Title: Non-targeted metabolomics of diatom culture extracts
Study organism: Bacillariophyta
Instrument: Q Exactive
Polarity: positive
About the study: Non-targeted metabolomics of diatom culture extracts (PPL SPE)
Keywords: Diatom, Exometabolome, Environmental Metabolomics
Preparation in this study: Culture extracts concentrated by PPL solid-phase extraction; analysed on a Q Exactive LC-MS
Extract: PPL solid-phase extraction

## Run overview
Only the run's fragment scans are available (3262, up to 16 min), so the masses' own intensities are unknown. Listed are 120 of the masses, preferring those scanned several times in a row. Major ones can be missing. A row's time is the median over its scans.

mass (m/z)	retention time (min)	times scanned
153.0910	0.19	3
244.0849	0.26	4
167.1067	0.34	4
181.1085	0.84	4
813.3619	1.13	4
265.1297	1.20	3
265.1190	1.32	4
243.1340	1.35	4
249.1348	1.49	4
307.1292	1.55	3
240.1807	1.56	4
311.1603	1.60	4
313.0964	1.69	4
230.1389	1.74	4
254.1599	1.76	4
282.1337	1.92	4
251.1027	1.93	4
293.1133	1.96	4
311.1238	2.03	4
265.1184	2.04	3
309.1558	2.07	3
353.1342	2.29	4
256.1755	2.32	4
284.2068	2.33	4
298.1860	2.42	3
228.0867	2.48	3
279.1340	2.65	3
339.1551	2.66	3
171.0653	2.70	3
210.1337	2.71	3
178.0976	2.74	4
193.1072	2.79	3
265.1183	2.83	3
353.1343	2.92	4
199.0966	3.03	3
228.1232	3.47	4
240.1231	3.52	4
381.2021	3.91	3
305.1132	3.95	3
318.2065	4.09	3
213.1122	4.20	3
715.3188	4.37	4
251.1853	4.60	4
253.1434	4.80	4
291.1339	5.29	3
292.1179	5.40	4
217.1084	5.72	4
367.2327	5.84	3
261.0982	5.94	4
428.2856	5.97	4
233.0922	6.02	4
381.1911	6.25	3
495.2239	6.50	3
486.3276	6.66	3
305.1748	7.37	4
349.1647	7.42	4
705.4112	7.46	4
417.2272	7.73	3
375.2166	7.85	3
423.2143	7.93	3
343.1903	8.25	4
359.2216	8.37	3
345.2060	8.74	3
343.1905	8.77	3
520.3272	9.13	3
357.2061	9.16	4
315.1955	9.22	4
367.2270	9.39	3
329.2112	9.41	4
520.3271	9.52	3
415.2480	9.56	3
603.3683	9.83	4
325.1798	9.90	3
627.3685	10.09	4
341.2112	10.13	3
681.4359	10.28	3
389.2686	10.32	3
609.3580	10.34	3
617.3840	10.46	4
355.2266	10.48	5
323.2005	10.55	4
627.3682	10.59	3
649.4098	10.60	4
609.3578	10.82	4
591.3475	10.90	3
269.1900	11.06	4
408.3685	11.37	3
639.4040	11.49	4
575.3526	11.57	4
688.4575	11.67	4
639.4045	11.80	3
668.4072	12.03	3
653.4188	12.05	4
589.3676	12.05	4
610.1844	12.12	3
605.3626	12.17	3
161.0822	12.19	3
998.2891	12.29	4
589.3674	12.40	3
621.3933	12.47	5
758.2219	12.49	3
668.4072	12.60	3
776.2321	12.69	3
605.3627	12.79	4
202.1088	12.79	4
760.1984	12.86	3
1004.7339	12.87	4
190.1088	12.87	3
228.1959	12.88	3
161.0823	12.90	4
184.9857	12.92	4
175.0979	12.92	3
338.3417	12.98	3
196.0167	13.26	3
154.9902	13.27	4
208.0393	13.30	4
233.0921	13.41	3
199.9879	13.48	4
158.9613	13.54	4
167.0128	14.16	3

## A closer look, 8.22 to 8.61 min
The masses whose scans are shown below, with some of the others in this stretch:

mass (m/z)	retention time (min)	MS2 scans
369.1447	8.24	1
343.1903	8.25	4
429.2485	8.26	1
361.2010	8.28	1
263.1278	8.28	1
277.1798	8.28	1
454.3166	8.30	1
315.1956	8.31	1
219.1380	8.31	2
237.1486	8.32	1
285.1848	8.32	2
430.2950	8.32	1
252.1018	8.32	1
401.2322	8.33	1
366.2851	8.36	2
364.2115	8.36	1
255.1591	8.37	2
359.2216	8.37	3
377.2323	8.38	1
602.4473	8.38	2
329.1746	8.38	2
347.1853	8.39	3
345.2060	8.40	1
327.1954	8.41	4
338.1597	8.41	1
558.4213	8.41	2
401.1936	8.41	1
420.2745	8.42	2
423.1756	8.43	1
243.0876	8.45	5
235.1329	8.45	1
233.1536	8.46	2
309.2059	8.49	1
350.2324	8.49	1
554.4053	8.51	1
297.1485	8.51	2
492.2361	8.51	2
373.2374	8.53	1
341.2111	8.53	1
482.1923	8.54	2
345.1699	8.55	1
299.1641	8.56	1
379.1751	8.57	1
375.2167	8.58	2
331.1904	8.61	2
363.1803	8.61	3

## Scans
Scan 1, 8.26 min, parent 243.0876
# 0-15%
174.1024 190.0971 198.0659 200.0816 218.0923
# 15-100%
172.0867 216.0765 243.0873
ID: Neutral formula C12H10N4O2 ([M+H]+); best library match lumichrome, SMILES Cc1cc2nc3nc(O)nc(O)c3nc2cc1C. Regioisomers cannot be ruled out by MS2.
Fragment ions:
  m/z 243.0873 precursor
  m/z 216.0765 C11H10N3O2+ (loss of HCN)
  m/z 200.0816 C11H10N3O+ (loss of HNCO)
  m/z 198.0659 C11H8N3O+ (loss of CH3NO)
  m/z 172.0867 C10H10N3+ (loss of C2HNO2)

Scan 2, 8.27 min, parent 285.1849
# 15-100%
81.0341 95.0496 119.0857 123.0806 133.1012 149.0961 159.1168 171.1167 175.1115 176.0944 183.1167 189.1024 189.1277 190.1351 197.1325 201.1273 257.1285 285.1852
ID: The ion is C19H25O2+.
Fragment ions:
  m/z 285.1852 precursor
  m/z 201.1273 C14H17O+ (loss of C5H8O)
  m/z 197.1325 C15H17+ (loss of C4H8O2)
  m/z 190.1351 C13H18O+•
  m/z 189.1277 C13H17O+ (loss of C6H8O)
  m/z 183.1167 C14H15+
  m/z 175.1115 C12H15O+
  m/z 171.1167 C13H15+
  m/z 159.1168 C12H15+
  m/z 119.0857 C9H11+
  m/z 95.0496 C6H7O+
  m/z 81.0341 C5H5O+

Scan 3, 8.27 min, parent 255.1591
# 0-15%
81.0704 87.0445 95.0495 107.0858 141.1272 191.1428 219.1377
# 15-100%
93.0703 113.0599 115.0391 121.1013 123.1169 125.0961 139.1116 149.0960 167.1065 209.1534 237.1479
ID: The ion is C14H23O4+.
Fragment ions:
  m/z 237.1479 C14H21O3+ (loss of H2O)
  m/z 219.1377 C14H19O2+ (loss of 2 H2O)
  m/z 209.1534 C13H21O2+ (loss of CH2O2)
  m/z 191.1428 C13H19O+ (loss of CH2O2 + H2O)
  m/z 167.1065 C10H15O2+ (loss of C4H8O2)
  m/z 141.1272 C9H17O+
  m/z 139.1116 C9H15O+
  m/z 125.0961 C8H13O+
  m/z 123.1169 C9H15+
  m/z 115.0391 C5H7O3+
  m/z 113.0599 C6H9O2+
  m/z 107.0858 C8H11+
  m/z 95.0495 C6H7O+
  m/z 93.0703 C7H9+
  m/z 87.0445 C4H7O2+
  m/z 81.0704 C6H9+

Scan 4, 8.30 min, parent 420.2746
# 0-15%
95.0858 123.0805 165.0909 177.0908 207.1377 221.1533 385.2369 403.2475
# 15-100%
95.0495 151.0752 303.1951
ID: Ion C24H38NO5+, likely [M+NH4]+ of C24H34O5; structure open.
Fragment ions:
  m/z 403.2475 C24H35O5+ (loss of NH3)
  m/z 385.2369 C24H33O4+ (loss of H2O + NH3)
  m/z 303.1951 C19H27O3+
  m/z 221.1533 C14H21O2+
  m/z 207.1377 C13H19O2+
  m/z 177.0908 C11H13O2+
  m/z 165.0909 C10H13O2+
  m/z 151.0752 C9H11O2+
  m/z 95.0858 C7H11+
  m/z 95.0495 C6H7O+

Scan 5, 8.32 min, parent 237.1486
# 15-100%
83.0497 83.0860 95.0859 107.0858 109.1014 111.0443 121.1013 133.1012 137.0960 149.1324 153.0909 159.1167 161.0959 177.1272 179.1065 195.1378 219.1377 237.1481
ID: The ion is C14H21O3+.
Fragment ions:
  m/z 237.1481 precursor
  m/z 219.1377 C14H19O2+ (loss of H2O)
  m/z 195.1378 C12H19O2+ (loss of C2H2O)
  m/z 179.1065 C11H15O2+ (loss of C3H6O)
  m/z 177.1272 C12H17O+ (loss of C2H4O2)
  m/z 161.0959 C11H13O+ (loss of C3H8O2)
  m/z 159.1167 C12H15+ (loss of C2H6O3)
  m/z 153.0909 C9H13O2+ (loss of C5H8O)
  m/z 149.1324 C11H17+ (loss of C3H4O3)
  m/z 137.0960 C9H13O+
  m/z 111.0443 C6H7O2+
  m/z 109.1014 C8H13+
  m/z 107.0858 C8H11+
  m/z 95.0859 C7H11+
  m/z 83.0860 C6H11+
  m/z 83.0497 C5H7O+

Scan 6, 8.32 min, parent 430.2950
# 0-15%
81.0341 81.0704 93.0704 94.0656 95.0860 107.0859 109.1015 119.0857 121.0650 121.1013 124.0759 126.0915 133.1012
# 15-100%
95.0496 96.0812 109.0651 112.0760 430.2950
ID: The ion is C26H40NO4+.
Fragment ions:
  m/z 430.2950 precursor
  m/z 126.0915 C7H12NO+
  m/z 124.0759 C7H10NO+
  m/z 121.0650 C8H9O+
  m/z 119.0857 C9H11+
  m/z 112.0760 C6H10NO+
  m/z 109.1015 C8H13+
  m/z 109.0651 C7H9O+
  m/z 107.0859 C8H11+
  m/z 96.0812 C6H10N+
  m/z 95.0860 C7H11+
  m/z 95.0496 C6H7O+
  m/z 94.0656 C6H8N+
  m/z 93.0704 C7H9+
  m/z 81.0704 C6H9+
  m/z 81.0341 C5H5O+

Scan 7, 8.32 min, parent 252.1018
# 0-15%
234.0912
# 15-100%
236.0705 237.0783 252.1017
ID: Ion C16H14NO2+, likely [M+H]+ of C16H13NO2; structure open.
Fragment ions:
  m/z 252.1017 precursor
  m/z 237.0783 C15H11NO2+•
  m/z 236.0705 C15H10NO2+ (loss of CH4)
  m/z 234.0912 C16H12NO+ (loss of H2O)
Candidates for C16H13NO2 [M+H]+, with the chance of each:
  3-O-Methylviridicatin, COc1c(-c2ccccc2)c2ccccc2[nH]c1=O, p=0.45
  something else, p=0.55

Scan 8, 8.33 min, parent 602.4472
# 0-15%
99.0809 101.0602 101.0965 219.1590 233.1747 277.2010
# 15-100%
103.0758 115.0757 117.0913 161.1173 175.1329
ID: Ion C29H64NO11+, likely [M+NH4]+ of C29H60O11; structure open.
Fragment ions:
  m/z 277.2010 C14H29O5+
  m/z 233.1747 C12H25O4+
  m/z 219.1590 C11H23O4+
  m/z 175.1329 C9H19O3+
  m/z 161.1173 C8H17O3+
  m/z 117.0913 C6H13O2+
  m/z 115.0757 C6H11O2+
  m/z 103.0758 C5H11O2+
  m/z 101.0965 C6H13O+
  m/z 101.0602 C5H9O2+
  m/z 99.0809 C6H11O+

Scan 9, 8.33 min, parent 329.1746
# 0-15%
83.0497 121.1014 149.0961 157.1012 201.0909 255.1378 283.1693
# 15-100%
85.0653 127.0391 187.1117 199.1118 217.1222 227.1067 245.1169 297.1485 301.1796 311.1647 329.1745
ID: The ion is C20H25O4+.
Fragment ions:
  m/z 329.1745 precursor
  m/z 311.1647 C20H23O3+ (loss of H2O)
  m/z 301.1796 C19H25O3+ (loss of CO)
  m/z 297.1485 C19H21O3+ (loss of CH4O)
  m/z 283.1693 C19H23O2+ (loss of CH2O2)
  m/z 255.1378 C17H19O2+ (loss of C3H6O2)
  m/z 245.1169 C15H17O3+ (loss of C5H8O)
  m/z 227.1067 C15H15O2+
  m/z 217.1222 C14H17O2+
  m/z 201.0909 C13H13O2+
  m/z 199.1118 C14H15O+
  m/z 187.1117 C13H15O+
  m/z 157.1012 C12H13+
  m/z 127.0391 C6H7O3+
  m/z 85.0653 C5H9O+
  m/z 83.0497 C5H7O+

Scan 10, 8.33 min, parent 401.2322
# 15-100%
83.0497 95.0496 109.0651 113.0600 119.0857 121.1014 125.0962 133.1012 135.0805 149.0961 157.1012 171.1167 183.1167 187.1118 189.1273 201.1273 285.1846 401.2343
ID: Ion formula probably C24H33O5+.
Fragment ions:
  m/z 401.2343 precursor
  m/z 285.1846 C19H25O2+
  m/z 201.1273 C14H17O+
  m/z 189.1273 C13H17O+
  m/z 187.1118 C13H15O+
  m/z 183.1167 C14H15+
  m/z 171.1167 C13H15+
  m/z 157.1012 C12H13+
  m/z 125.0962 C8H13O+
  m/z 119.0857 C9H11+
  m/z 113.0600 C6H9O2+
  m/z 109.0651 C7H9O+
  m/z 95.0496 C6H7O+
  m/z 83.0497 C5H7O+

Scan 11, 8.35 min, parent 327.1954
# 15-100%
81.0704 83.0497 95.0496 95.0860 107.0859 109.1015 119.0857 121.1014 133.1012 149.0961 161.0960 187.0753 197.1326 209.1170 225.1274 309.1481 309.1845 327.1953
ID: The ion is C21H27O3+.
Fragment ions:
  m/z 327.1953 precursor
  m/z 309.1845 C21H25O2+ (loss of H2O)
  m/z 225.1274 C16H17O+
  m/z 209.1170 C12H17O3+
  m/z 197.1326 C15H17+
  m/z 187.0753 C12H11O2+
  m/z 161.0960 C11H13O+
  m/z 119.0857 C9H11+
  m/z 109.1015 C8H13+
  m/z 107.0859 C8H11+
  m/z 95.0860 C7H11+
  m/z 95.0496 C6H7O+
  m/z 83.0497 C5H7O+
  m/z 81.0704 C6H9+

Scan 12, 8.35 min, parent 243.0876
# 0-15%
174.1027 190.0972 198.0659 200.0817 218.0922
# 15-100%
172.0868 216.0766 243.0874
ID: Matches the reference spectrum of lumichrome. Formula C12H10N4O2, ion [M+H]+, structure Cc1cc2nc3nc(O)nc(O)c3nc2cc1C.
Fragment ions:
  m/z 243.0874 precursor
  m/z 216.0766 C11H10N3O2+ (loss of HCN)
  m/z 200.0817 C11H10N3O+ (loss of HNCO)
  m/z 198.0659 C11H8N3O+ (loss of CH3NO)
  m/z 172.0868 C10H10N3+ (loss of C2HNO2)

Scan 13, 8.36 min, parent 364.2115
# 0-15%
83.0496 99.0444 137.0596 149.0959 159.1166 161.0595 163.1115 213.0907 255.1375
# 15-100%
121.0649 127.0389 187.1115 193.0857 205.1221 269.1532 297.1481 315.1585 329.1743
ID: The ion is C20H30NO5+.
Fragment ions:
  m/z 329.1743 C20H25O4+ (loss of H2O + NH3)
  m/z 315.1585 C19H23O4+
  m/z 297.1481 C19H21O3+
  m/z 269.1532 C18H21O2+
  m/z 255.1375 C17H19O2+
  m/z 205.1221 C13H17O2+
  m/z 193.0857 C11H13O3+
  m/z 187.1115 C13H15O+
  m/z 163.1115 C11H15O+
  m/z 161.0595 C10H9O2+
  m/z 159.1166 C12H15+
  m/z 137.0596 C8H9O2+
  m/z 127.0389 C6H7O3+
  m/z 121.0649 C8H9O+
  m/z 99.0444 C5H7O2+
  m/z 83.0496 C5H7O+

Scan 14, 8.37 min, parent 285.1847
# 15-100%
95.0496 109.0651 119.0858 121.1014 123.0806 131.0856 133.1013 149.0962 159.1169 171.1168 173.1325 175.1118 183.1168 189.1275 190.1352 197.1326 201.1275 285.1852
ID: The ion is C19H25O2+.
Fragment ions:
  m/z 285.1852 precursor
  m/z 201.1275 C14H17O+ (loss of C5H8O)
  m/z 197.1326 C15H17+ (loss of C4H8O2)
  m/z 190.1352 C13H18O+•
  m/z 189.1275 C13H17O+ (loss of C6H8O)
  m/z 183.1168 C14H15+
  m/z 175.1118 C12H15O+
  m/z 173.1325 C13H17+
  m/z 171.1168 C13H15+
  m/z 159.1169 C12H15+
  m/z 131.0856 C10H11+
  m/z 119.0858 C9H11+
  m/z 109.0651 C7H9O+
  m/z 95.0496 C6H7O+

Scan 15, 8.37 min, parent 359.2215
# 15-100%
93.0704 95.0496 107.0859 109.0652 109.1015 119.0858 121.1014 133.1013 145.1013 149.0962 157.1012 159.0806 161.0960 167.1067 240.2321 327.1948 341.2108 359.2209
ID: Ion C22H31O4+, likely [M+H]+ of C22H30O4; structure open.
Fragment ions:
  m/z 359.2209 precursor
  m/z 341.2108 C22H29O3+ (loss of H2O)
  m/z 167.1067 C10H15O2+
  m/z 161.0960 C11H13O+
  m/z 159.0806 C11H11O+
  m/z 157.1012 C12H13+
  m/z 119.0858 C9H11+
  m/z 109.1015 C8H13+
  m/z 109.0652 C7H9O+
  m/z 107.0859 C8H11+
  m/z 95.0496 C6H7O+
  m/z 93.0704 C7H9+

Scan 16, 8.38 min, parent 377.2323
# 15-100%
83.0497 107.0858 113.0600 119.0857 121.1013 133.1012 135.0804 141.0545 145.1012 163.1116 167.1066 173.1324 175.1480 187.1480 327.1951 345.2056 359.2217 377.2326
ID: The ion is C22H33O5+.
Fragment ions:
  m/z 377.2326 precursor
  m/z 359.2217 C22H31O4+ (loss of H2O)
  m/z 345.2056 C21H29O4+ (loss of CH4O)
  m/z 327.1951 C21H27O3+
  m/z 187.1480 C14H19+
  m/z 175.1480 C13H19+
  m/z 173.1324 C13H17+
  m/z 167.1066 C10H15O2+
  m/z 163.1116 C11H15O+
  m/z 141.0545 C7H9O3+
  m/z 119.0857 C9H11+
  m/z 113.0600 C6H9O2+
  m/z 107.0858 C8H11+
  m/z 83.0497 C5H7O+

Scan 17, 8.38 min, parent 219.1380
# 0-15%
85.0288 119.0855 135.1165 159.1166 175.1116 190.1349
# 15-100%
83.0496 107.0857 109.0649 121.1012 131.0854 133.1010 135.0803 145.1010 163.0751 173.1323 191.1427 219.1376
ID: The ion is C14H19O2+.
Fragment ions:
  m/z 219.1376 precursor
  m/z 191.1427 C13H19O+ (loss of CO)
  m/z 190.1349 C13H18O+•
  m/z 175.1116 C12H15O+ (loss of C2H4O)
  m/z 173.1323 C13H17+ (loss of CH2O2)
  m/z 163.0751 C10H11O2+ (loss of C4H8)
  m/z 159.1166 C12H15+ (loss of C2H4O2)
  m/z 135.1165 C10H15+ (loss of C4H4O2)
  m/z 131.0854 C10H11+ (loss of C4H8O2)
  m/z 119.0855 C9H11+
  m/z 109.0649 C7H9O+
  m/z 107.0857 C8H11+
  m/z 85.0288 C4H5O2+
  m/z 83.0496 C5H7O+

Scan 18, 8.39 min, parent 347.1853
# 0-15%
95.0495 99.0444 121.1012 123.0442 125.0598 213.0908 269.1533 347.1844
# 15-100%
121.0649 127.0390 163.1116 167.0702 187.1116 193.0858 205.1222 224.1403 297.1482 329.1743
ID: The ion is C20H27O5+.
Fragment ions:
  m/z 347.1844 precursor
  m/z 329.1743 C20H25O4+ (loss of H2O)
  m/z 297.1482 C19H21O3+
  m/z 269.1533 C18H21O2+ (loss of C2H6O3)
  m/z 224.1403 C13H20O3+•
  m/z 213.0908 C14H13O2+
  m/z 205.1222 C13H17O2+
  m/z 193.0858 C11H13O3+
  m/z 187.1116 C13H15O+
  m/z 167.0702 C9H11O3+
  m/z 163.1116 C11H15O+
  m/z 127.0390 C6H7O3+
  m/z 125.0598 C7H9O2+
  m/z 123.0442 C7H7O2+
  m/z 121.0649 C8H9O+
  m/z 99.0444 C5H7O2+
  m/z 95.0495 C6H7O+

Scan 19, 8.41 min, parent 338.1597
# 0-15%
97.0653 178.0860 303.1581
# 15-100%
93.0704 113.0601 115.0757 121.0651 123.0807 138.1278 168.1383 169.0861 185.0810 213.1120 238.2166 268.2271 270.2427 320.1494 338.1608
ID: Ion C17H24NO6+, likely [M+H]+ of C17H23NO6; structure open.
Fragment ions:
  m/z 338.1608 precursor
  m/z 320.1494 C17H22NO5+ (loss of H2O)
  m/z 213.1120 C11H17O4+
  m/z 185.0810 C9H13O4+
  m/z 178.0860 C10H12NO2+
  m/z 169.0861 C9H13O3+
  m/z 168.1383 C10H18NO+
  m/z 138.1278 C9H16N+
  m/z 121.0651 C8H9O+
  m/z 115.0757 C6H11O2+
  m/z 113.0601 C6H9O2+
  m/z 97.0653 C6H9O+
  m/z 93.0704 C7H9+

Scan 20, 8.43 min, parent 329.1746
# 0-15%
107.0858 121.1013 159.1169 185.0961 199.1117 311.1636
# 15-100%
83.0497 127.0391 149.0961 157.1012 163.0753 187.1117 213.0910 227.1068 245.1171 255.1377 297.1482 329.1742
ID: The ion is C20H25O4+.
Fragment ions:
  m/z 329.1742 precursor
  m/z 311.1636 C20H23O3+ (loss of H2O)
  m/z 297.1482 C19H21O3+ (loss of CH4O)
  m/z 255.1377 C17H19O2+ (loss of C3H6O2)
  m/z 245.1171 C15H17O3+ (loss of C5H8O)
  m/z 227.1068 C15H15O2+
  m/z 213.0910 C14H13O2+
  m/z 199.1117 C14H15O+
  m/z 187.1117 C13H15O+
  m/z 185.0961 C13H13O+
  m/z 163.0753 C10H11O2+
  m/z 159.1169 C12H15+
  m/z 157.1012 C12H13+
  m/z 127.0391 C6H7O3+
  m/z 107.0858 C8H11+
  m/z 83.0497 C5H7O+

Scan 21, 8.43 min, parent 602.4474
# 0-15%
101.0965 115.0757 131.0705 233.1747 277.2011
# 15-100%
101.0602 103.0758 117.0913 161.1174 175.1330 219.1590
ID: Ion C29H64NO11+, likely [M+NH4]+ of C29H60O11; structure open.
Fragment ions:
  m/z 277.2011 C14H29O5+
  m/z 233.1747 C12H25O4+
  m/z 219.1590 C11H23O4+
  m/z 175.1330 C9H19O3+
  m/z 161.1174 C8H17O3+
  m/z 131.0705 C6H11O3+
  m/z 117.0913 C6H13O2+
  m/z 115.0757 C6H11O2+
  m/z 103.0758 C5H11O2+
  m/z 101.0965 C6H13O+
  m/z 101.0602 C5H9O2+

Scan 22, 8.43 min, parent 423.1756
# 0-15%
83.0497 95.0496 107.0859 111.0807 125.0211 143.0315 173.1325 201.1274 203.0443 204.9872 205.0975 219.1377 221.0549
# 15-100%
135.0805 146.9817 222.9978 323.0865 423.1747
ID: Ion formula probably C16H33NaO9P+. This ion alone may not settle the call.
Fragment ions:
  m/z 423.1747 precursor
  m/z 323.0865 C10H21NaO8P+
  m/z 222.9978 C4H9NaO7P+
  m/z 221.0549 C6H15NaO5P+
  m/z 219.1377 C14H19O2+
  m/z 205.0975 C7H19NaO3P+
  m/z 204.9872 C4H7NaO6P+
  m/z 203.0443 C6H13NaO4P+
  m/z 201.1274 C14H17O+
  m/z 173.1325 C13H17+
  m/z 146.9817 C2H5NaO4P+
  m/z 143.0315 C4H8NaO4+
  m/z 125.0211 C4H6NaO3+
  m/z 111.0807 C7H11O+
  m/z 107.0859 C8H11+
  m/z 95.0496 C6H7O+
  m/z 83.0497 C5H7O+

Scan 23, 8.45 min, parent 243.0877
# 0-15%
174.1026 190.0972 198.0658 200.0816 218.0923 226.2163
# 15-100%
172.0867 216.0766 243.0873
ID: C12H10N4O2, seen as [M+H]+. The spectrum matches lumichrome, Oc1nc(O)c2nc3cc(C)c(C)cc3nc2n1 (MSI level 2). Isomers are not excluded.
Fragment ions:
  m/z 243.0873 precursor
  m/z 216.0766 C11H10N3O2+ (loss of HCN)
  m/z 200.0816 C11H10N3O+ (loss of HNCO)
  m/z 198.0658 C11H8N3O+ (loss of CH3NO)
  m/z 172.0867 C10H10N3+ (loss of C2HNO2)

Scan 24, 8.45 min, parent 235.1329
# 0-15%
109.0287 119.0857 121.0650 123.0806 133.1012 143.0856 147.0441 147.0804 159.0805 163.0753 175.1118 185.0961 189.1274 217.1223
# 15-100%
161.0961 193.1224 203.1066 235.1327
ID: The ion is C14H19O3+.
Fragment ions:
  m/z 235.1327 precursor
  m/z 217.1223 C14H17O2+ (loss of H2O)
  m/z 203.1066 C13H15O2+ (loss of CH4O)
  m/z 193.1224 C12H17O2+ (loss of C2H2O)
  m/z 189.1274 C13H17O+ (loss of CH2O2)
  m/z 185.0961 C13H13O+
  m/z 175.1118 C12H15O+ (loss of C2H4O2)
  m/z 163.0753 C10H11O2+ (loss of C4H8O)
  m/z 161.0961 C11H13O+ (loss of C3H6O2)
  m/z 159.0805 C11H11O+ (loss of C3H8O2)
  m/z 147.0804 C10H11O+ (loss of C4H8O2)
  m/z 147.0441 C9H7O2+ (loss of C5H12O)
  m/z 143.0856 C11H11+ (loss of C3H8O3)
  m/z 121.0650 C8H9O+
  m/z 119.0857 C9H11+
  m/z 109.0287 C6H5O2+

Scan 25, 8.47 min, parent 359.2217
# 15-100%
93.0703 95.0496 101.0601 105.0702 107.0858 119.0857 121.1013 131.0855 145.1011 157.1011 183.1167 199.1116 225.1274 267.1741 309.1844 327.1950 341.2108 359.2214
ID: The ion is C22H31O4+.
Fragment ions:
  m/z 359.2214 precursor
  m/z 341.2108 C22H29O3+ (loss of H2O)
  m/z 327.1950 C21H27O3+ (loss of CH4O)
  m/z 309.1844 C21H25O2+
  m/z 267.1741 C19H23O+ (loss of C3H8O3)
  m/z 225.1274 C16H17O+
  m/z 199.1116 C14H15O+
  m/z 183.1167 C14H15+
  m/z 157.1011 C12H13+
  m/z 131.0855 C10H11+
  m/z 119.0857 C9H11+
  m/z 107.0858 C8H11+
  m/z 105.0702 C8H9+
  m/z 101.0601 C5H9O2+
  m/z 95.0496 C6H7O+
  m/z 93.0703 C7H9+

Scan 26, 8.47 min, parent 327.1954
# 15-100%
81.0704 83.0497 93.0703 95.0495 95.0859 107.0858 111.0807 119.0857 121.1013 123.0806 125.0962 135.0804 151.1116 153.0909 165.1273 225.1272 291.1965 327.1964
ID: The ion is C21H27O3+.
Fragment ions:
  m/z 327.1964 precursor
  m/z 225.1272 C16H17O+
  m/z 165.1273 C11H17O+
  m/z 153.0909 C9H13O2+
  m/z 151.1116 C10H15O+
  m/z 125.0962 C8H13O+
  m/z 119.0857 C9H11+
  m/z 111.0807 C7H11O+
  m/z 107.0858 C8H11+
  m/z 95.0859 C7H11+
  m/z 95.0495 C6H7O+
  m/z 93.0703 C7H9+
  m/z 83.0497 C5H7O+
  m/z 81.0704 C6H9+

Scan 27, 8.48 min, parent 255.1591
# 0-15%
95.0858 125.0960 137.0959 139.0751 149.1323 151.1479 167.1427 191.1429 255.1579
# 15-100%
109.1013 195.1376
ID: Ion C14H23O4+, likely [M+H]+ of C14H22O4; structure open.
Fragment ions:
  m/z 255.1579 precursor
  m/z 195.1376 C12H19O2+ (loss of C2H4O2)
  m/z 191.1429 C13H19O+ (loss of CH2O2 + H2O)
  m/z 167.1427 C11H19O+ (loss of C3H4O3)
  m/z 151.1479 C11H19+
  m/z 149.1323 C11H17+
  m/z 139.0751 C8H11O2+
  m/z 137.0959 C9H13O+
  m/z 125.0960 C8H13O+
  m/z 109.1013 C8H13+
  m/z 95.0858 C7H11+

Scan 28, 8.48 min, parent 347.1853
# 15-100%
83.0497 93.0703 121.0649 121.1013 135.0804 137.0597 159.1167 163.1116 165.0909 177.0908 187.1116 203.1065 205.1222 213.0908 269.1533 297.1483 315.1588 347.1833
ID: The ion is C20H27O5+.
Fragment ions:
  m/z 347.1833 precursor
  m/z 315.1588 C19H23O4+ (loss of CH4O)
  m/z 297.1483 C19H21O3+
  m/z 269.1533 C18H21O2+ (loss of C2H6O3)
  m/z 213.0908 C14H13O2+
  m/z 205.1222 C13H17O2+
  m/z 203.1065 C13H15O2+
  m/z 187.1116 C13H15O+
  m/z 177.0908 C11H13O2+
  m/z 165.0909 C10H13O2+
  m/z 163.1116 C11H15O+
  m/z 159.1167 C12H15+
  m/z 137.0597 C8H9O2+
  m/z 121.0649 C8H9O+
  m/z 93.0703 C7H9+
  m/z 83.0497 C5H7O+

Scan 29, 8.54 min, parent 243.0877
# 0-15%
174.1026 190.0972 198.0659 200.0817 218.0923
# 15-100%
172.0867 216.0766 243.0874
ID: [M+H]+ of lumichrome (C12H10N4O2); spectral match. Cc1cc2nc3nc(O)nc(O)c3nc2cc1C No standard was run, so an isomer is possible.
Fragment ions:
  m/z 243.0874 precursor
  m/z 216.0766 C11H10N3O2+ (loss of HCN)
  m/z 200.0817 C11H10N3O+ (loss of HNCO)
  m/z 198.0659 C11H8N3O+ (loss of CH3NO)
  m/z 172.0867 C10H10N3+ (loss of C2HNO2)

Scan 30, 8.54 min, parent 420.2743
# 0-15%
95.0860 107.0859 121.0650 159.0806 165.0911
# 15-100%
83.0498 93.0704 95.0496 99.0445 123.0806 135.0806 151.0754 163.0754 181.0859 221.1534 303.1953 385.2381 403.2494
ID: Ion C24H38NO5+, likely [M+NH4]+ of C24H34O5; structure open.
Fragment ions:
  m/z 403.2494 C24H35O5+ (loss of NH3)
  m/z 385.2381 C24H33O4+ (loss of H2O + NH3)
  m/z 303.1953 C19H27O3+
  m/z 221.1534 C14H21O2+
  m/z 181.0859 C10H13O3+
  m/z 165.0911 C10H13O2+
  m/z 163.0754 C10H11O2+
  m/z 159.0806 C11H11O+
  m/z 151.0754 C9H11O2+
  m/z 121.0650 C8H9O+
  m/z 107.0859 C8H11+
  m/z 99.0445 C5H7O2+
  m/z 95.0860 C7H11+
  m/z 95.0496 C6H7O+
  m/z 93.0704 C7H9+
  m/z 83.0498 C5H7O+

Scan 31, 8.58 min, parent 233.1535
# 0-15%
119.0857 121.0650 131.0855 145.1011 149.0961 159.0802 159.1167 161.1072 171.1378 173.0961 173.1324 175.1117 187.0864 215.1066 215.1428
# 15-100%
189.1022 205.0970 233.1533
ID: The ion is C15H21O2+.
Fragment ions:
  m/z 233.1533 precursor
  m/z 215.1428 C15H19O+ (loss of H2O)
  m/z 175.1117 C12H15O+ (loss of C3H6O)
  m/z 173.1324 C13H17+ (loss of C2H4O2)
  m/z 173.0961 C12H13O+ (loss of C3H8O)
  m/z 159.1167 C12H15+ (loss of C3H6O2)
  m/z 159.0802 C11H11O+ (loss of C4H10O)
  m/z 131.0855 C10H11+
  m/z 121.0650 C8H9O+
  m/z 119.0857 C9H11+

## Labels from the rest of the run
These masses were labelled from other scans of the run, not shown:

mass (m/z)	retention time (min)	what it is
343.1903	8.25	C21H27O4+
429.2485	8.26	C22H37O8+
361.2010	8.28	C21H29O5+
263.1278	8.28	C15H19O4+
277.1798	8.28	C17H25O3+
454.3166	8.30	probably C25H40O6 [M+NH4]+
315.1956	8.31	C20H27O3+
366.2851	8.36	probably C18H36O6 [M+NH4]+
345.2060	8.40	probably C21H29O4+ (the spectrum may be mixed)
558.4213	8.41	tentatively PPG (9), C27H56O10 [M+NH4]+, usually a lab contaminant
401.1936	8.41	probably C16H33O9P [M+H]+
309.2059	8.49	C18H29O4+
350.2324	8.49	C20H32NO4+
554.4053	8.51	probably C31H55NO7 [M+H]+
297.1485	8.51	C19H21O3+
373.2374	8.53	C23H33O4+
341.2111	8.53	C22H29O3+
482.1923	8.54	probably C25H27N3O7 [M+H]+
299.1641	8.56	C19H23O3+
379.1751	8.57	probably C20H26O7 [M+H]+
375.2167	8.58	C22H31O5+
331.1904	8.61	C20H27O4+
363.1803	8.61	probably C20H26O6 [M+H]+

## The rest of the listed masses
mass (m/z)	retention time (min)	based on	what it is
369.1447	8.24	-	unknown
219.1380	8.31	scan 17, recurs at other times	C14H19O2+ (perhaps background, or a peak's tail)
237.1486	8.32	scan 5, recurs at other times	C14H21O3+ (perhaps background, or a peak's tail)
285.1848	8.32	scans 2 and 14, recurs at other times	C19H25O2+ (perhaps background, or a peak's tail)
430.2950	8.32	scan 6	C26H40NO4+
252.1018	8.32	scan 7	probably C16H13NO2 [M+H]+
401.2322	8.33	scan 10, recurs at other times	tentatively C24H33O5+ (perhaps background, or a peak's tail)
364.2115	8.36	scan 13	C20H30NO5+
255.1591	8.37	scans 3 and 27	probably C14H22O4 [M+H]+
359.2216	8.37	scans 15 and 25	probably C22H30O4 [M+H]+
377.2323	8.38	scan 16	C22H33O5+
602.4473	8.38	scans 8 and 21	probably C29H60O11 [M+NH4]+
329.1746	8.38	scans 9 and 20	C20H25O4+
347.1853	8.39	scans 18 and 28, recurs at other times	C20H27O5+ (perhaps background, or a peak's tail)
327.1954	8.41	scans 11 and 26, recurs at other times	C21H27O3+ (perhaps background, or a peak's tail)
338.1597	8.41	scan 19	probably C17H23NO6 [M+H]+
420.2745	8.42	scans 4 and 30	probably C24H34O5 [M+NH4]+
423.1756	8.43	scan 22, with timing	probably [M+Na]+ of the molecule that gives 401.1936 (C16H33O9P)
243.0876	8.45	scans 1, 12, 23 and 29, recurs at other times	putatively lumichrome, C12H10N4O2 [M+H]+ (perhaps background, or a peak's tail)
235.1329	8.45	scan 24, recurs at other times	C14H19O3+ (perhaps background, or a peak's tail)
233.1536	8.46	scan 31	C15H21O2+
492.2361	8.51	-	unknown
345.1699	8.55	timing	probably [M+H-H2O]+ of the molecule that gives 363.1803 (C20H26O6)

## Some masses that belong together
- At 8.41 min, 2 masses probably come from one molecule, C16H33O9P: 401.1936 [M+H]+ and 423.1756 [M+Na]+.
- At 8.61 min, 2 masses probably come from one molecule, C20H26O6: 363.1803 [M+H]+ and 345.1699 [M+H-H2O]+.